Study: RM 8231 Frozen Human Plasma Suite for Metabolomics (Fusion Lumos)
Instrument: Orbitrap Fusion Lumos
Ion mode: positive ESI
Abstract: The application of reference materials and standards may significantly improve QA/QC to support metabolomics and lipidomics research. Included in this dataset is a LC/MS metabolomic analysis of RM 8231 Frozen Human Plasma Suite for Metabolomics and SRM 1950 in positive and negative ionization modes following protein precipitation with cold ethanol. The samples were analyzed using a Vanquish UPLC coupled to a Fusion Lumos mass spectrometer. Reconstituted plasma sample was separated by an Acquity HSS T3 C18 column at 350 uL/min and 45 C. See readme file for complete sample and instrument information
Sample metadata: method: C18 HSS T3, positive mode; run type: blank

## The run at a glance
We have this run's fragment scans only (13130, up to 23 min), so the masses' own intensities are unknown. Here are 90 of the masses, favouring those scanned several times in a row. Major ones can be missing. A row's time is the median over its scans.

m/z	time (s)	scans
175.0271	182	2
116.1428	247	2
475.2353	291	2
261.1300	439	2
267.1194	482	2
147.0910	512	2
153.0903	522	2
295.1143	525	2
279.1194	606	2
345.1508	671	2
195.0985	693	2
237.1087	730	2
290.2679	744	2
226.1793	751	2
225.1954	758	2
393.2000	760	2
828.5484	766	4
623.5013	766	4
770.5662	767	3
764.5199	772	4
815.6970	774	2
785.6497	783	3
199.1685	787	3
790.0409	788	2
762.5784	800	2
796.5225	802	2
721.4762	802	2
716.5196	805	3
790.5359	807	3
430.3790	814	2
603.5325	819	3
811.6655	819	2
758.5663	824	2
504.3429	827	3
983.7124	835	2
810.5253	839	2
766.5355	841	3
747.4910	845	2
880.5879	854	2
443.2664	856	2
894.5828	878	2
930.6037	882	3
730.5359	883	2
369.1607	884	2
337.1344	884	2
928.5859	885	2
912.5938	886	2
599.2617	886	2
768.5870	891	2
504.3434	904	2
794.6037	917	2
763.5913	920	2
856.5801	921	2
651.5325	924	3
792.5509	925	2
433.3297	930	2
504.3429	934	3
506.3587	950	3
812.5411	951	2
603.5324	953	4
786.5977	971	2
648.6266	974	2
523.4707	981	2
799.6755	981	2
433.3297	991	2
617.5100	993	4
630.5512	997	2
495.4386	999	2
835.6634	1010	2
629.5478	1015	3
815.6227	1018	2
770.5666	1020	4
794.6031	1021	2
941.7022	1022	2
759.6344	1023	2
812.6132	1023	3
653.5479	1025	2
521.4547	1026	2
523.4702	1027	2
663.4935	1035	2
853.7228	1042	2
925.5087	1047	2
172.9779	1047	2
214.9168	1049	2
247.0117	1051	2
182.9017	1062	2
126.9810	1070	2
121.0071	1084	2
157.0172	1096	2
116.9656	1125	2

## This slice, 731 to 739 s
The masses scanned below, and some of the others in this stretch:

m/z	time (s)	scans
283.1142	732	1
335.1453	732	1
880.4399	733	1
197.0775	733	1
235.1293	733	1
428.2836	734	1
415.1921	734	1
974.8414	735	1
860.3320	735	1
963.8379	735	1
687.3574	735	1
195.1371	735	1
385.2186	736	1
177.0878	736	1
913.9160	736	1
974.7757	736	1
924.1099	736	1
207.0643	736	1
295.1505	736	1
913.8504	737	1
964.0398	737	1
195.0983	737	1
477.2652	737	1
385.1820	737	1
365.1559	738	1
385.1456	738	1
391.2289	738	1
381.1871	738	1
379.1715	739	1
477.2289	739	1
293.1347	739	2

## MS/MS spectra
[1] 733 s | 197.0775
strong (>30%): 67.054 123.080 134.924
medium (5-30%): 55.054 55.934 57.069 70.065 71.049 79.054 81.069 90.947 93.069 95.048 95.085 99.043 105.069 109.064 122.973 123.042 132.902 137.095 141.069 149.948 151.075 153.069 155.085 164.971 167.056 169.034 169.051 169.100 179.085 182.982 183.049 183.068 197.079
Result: Fragments with one fitting formula: 99.043 C5H7O2+, 95.085 C7H11+, 81.069 C6H9+, 67.054 C5H7+, 55.054 C4H7+.

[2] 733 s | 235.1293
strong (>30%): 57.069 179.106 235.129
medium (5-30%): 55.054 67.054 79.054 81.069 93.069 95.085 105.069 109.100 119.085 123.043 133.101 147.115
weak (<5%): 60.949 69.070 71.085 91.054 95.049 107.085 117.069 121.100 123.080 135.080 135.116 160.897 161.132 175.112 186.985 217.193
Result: Fragment formulas: 179.106 C11H15O2+, 95.085 C7H11+, 81.069 C6H9+, 57.069 C4H9+. The ion is C12H20NaO3+.
Possible structures for C12H20O3 [M+Na]+ (probability): Dihydrojasmonic Acid, CCCCCC1C(=O)CCC1CC(=O)O: 0.28 | not listed: 0.72

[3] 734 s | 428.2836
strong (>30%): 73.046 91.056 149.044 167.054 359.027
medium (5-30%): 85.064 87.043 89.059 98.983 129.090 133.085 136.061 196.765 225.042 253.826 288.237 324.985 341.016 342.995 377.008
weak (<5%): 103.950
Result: Reads as siloxane background ion.

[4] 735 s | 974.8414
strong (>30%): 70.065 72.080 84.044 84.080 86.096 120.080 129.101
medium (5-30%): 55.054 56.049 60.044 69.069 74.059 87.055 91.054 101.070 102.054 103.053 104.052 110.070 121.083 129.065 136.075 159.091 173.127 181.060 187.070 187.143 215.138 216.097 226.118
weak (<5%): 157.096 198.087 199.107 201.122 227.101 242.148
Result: Fragments with one fitting formula: 129.101 C6H13N2O+, 120.080 C8H10N+, 86.096 C5H12N+, 84.080 C5H10N+, 84.044 C4H6NO+. Commonly read as 120.080 (phenylalanine immonium), 86.096 (leucine or isoleucine immonium), 84.080 (lysine or pipecolate immonium), though other structures fit.

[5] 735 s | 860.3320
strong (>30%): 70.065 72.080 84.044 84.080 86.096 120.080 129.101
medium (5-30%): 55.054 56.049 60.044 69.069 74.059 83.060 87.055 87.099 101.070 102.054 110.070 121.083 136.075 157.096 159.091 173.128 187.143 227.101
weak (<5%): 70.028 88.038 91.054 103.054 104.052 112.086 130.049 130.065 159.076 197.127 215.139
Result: Fragments with one fitting formula: 129.101 C6H13N2O+, 120.080 C8H10N+, 86.096 C5H12N+, 84.080 C5H10N+, 70.065 C4H8N+. Commonly read as 120.080 (phenylalanine immonium), 86.096 (leucine or isoleucine immonium), 84.080 (lysine or pipecolate immonium), though other structures fit.

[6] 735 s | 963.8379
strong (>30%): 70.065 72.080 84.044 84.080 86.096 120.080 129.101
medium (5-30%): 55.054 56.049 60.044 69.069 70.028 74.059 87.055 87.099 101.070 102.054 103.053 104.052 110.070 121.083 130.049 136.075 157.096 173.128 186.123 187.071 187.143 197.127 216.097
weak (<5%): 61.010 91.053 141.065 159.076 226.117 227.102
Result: Fragments with one fitting formula: 129.101 C6H13N2O+, 120.080 C8H10N+, 86.096 C5H12N+, 84.080 C5H10N+, 84.044 C4H6NO+. Commonly read as 120.080 (phenylalanine immonium), 86.096 (leucine or isoleucine immonium), 84.080 (lysine or pipecolate immonium), though other structures fit.

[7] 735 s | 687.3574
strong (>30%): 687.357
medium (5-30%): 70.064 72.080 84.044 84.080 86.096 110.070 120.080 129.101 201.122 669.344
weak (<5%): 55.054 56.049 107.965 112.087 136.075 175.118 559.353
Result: Mass differences fit H2O to 669.344. Fragments with one fitting formula: 129.101 C6H13N2O+, 86.096 C5H12N+, 84.080 C5H10N+, 72.080 C4H10N+, 70.064 C4H8N+. Commonly read as 86.096 (leucine or isoleucine immonium), 84.080 (lysine or pipecolate immonium), 70.064 (proline immonium), though other structures fit. Candidate ion formulas, none certain: C35H51N4O10+, score 0.47.

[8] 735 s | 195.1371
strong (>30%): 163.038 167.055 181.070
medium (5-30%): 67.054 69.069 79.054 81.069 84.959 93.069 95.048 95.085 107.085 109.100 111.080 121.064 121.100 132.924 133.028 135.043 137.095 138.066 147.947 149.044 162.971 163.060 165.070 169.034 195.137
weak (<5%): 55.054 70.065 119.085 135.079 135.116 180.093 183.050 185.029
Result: Fragments: 137.095 C9H13O+, 93.069 C7H9+. Likely formula C12H18O2 ([M+H]+, ion C12H19O2+). Some main peaks are unassigned, so the spectrum may be mixed.

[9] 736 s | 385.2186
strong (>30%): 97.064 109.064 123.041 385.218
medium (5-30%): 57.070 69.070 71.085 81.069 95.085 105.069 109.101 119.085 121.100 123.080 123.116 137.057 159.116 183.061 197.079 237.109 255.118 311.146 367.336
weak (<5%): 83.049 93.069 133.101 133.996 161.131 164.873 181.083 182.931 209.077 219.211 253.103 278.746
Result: Fragments with one fitting formula: 123.080 C8H11O+, 109.064 C7H9O+, 97.064 C6H9O+, 95.085 C7H11+, 81.069 C6H9+. Candidate ion formulas, none certain: C18H34NaO7+, score 0.22.

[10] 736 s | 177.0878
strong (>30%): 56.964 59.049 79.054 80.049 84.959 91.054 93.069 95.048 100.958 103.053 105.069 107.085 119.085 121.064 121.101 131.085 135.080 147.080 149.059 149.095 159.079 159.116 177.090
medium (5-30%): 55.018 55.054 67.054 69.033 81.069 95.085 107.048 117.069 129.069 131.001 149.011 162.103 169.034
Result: Fragment formulas: 131.085 C10H11+, 121.064 C8H9O+, 107.085 C8H11+, 105.069 C8H9+, 91.054 C7H7+, 79.054 C6H7+. The ion is C11H13O2+.

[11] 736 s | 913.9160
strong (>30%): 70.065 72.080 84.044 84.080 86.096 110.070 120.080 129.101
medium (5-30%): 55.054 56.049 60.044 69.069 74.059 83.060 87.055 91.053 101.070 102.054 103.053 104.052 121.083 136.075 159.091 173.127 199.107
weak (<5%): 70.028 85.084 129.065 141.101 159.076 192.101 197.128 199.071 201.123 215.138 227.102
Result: Fragments with one fitting formula: 129.101 C6H13N2O+, 120.080 C8H10N+, 86.096 C5H12N+, 84.080 C5H10N+, 70.065 C4H8N+. Commonly read as 120.080 (phenylalanine immonium), 86.096 (leucine or isoleucine immonium), 84.080 (lysine or pipecolate immonium), though other structures fit.

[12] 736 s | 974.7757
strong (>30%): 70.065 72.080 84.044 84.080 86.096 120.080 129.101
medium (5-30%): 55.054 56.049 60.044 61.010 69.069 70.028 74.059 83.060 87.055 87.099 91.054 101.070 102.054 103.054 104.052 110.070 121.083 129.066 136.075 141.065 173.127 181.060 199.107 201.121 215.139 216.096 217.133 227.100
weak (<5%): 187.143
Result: Fragments with one fitting formula: 129.101 C6H13N2O+, 120.080 C8H10N+, 86.096 C5H12N+, 84.080 C5H10N+, 70.065 C4H8N+. Commonly read as 120.080 (phenylalanine immonium), 86.096 (leucine or isoleucine immonium), 84.080 (lysine or pipecolate immonium), though other structures fit.

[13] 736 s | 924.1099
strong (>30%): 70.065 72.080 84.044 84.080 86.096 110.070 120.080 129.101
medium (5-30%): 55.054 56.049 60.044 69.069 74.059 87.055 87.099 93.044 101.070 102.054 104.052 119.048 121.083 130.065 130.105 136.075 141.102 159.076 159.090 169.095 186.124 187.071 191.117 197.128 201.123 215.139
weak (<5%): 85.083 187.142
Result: Fragments with one fitting formula: 129.101 C6H13N2O+, 120.080 C8H10N+, 86.096 C5H12N+, 84.080 C5H10N+, 70.065 C4H8N+. Commonly read as 120.080 (phenylalanine immonium), 86.096 (leucine or isoleucine immonium), 84.080 (lysine or pipecolate immonium), though other structures fit.

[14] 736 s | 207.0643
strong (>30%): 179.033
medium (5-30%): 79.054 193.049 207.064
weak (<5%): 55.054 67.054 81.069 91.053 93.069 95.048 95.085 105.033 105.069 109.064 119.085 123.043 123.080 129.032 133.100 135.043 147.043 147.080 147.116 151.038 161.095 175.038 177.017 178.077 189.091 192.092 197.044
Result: Fragments: 193.049 C10H9O4+, 179.033 C9H7O4+, 79.054 C6H7+. The ion is C11H11O4+.

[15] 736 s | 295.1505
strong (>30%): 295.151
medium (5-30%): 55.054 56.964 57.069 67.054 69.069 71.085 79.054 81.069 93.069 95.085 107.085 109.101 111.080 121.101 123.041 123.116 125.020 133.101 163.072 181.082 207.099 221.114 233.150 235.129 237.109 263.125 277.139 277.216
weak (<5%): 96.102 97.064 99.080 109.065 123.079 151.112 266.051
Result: Mass differences fit H2O to 277.139, C2H4O2 to 235.129. Fragments: 237.109 C11H18NaO4+, 235.129 C12H20NaO3+, 221.114 C11H18NaO3+, 163.072 C8H12NaO2+, 123.041 C5H8NaO2+, 81.069 C6H9+. Ion formula probably C14H24NaO5+.

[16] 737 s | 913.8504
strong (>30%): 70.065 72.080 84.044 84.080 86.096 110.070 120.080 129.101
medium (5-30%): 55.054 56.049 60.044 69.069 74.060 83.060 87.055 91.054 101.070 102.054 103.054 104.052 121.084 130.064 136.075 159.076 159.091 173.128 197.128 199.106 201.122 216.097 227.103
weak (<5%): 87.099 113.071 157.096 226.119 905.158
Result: Fragments with one fitting formula: 129.101 C6H13N2O+, 120.080 C8H10N+, 86.096 C5H12N+, 84.080 C5H10N+, 70.065 C4H8N+. Commonly read as 120.080 (phenylalanine immonium), 86.096 (leucine or isoleucine immonium), 84.080 (lysine or pipecolate immonium), though other structures fit.

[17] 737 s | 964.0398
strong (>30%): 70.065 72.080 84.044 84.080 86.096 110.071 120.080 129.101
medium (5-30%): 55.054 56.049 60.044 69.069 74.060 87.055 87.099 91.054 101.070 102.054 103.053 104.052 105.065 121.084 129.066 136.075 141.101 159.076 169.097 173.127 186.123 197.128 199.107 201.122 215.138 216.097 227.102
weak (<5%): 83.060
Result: Fragments with one fitting formula: 129.101 C6H13N2O+, 120.080 C8H10N+, 86.096 C5H12N+, 84.080 C5H10N+, 70.065 C4H8N+. Commonly read as 120.080 (phenylalanine immonium), 86.096 (leucine or isoleucine immonium), 84.080 (lysine or pipecolate immonium), though other structures fit.

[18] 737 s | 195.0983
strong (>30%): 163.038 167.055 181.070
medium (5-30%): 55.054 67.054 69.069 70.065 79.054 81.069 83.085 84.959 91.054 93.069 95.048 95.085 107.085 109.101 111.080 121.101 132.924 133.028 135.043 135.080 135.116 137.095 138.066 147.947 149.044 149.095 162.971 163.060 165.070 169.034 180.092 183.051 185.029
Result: Ion formula probably C9H16NaO3+. May be an in-source fragment. Some main peaks are unassigned, so the spectrum may be mixed.

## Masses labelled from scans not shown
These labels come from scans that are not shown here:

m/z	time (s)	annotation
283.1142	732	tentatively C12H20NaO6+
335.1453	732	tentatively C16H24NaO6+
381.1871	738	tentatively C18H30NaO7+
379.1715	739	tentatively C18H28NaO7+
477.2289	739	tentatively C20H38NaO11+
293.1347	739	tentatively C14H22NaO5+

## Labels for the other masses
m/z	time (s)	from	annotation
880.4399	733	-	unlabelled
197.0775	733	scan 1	unlabelled
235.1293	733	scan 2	C12H20NaO3+
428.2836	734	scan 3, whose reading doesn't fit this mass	unlabelled
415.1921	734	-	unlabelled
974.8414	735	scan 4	unlabelled
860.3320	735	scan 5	unlabelled
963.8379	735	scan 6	unlabelled
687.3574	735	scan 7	unlabelled
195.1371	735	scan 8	probably C12H18O2 [M+H]+ (the spectrum may be mixed)
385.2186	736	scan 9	unlabelled
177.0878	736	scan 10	C11H13O2+
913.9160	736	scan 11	unlabelled
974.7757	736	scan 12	unlabelled
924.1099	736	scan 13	unlabelled
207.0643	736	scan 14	C11H11O4+
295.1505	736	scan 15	tentatively C14H24NaO5+
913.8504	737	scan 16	unlabelled
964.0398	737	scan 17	unlabelled
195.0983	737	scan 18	tentatively C9H16NaO3+ (the spectrum may be mixed)
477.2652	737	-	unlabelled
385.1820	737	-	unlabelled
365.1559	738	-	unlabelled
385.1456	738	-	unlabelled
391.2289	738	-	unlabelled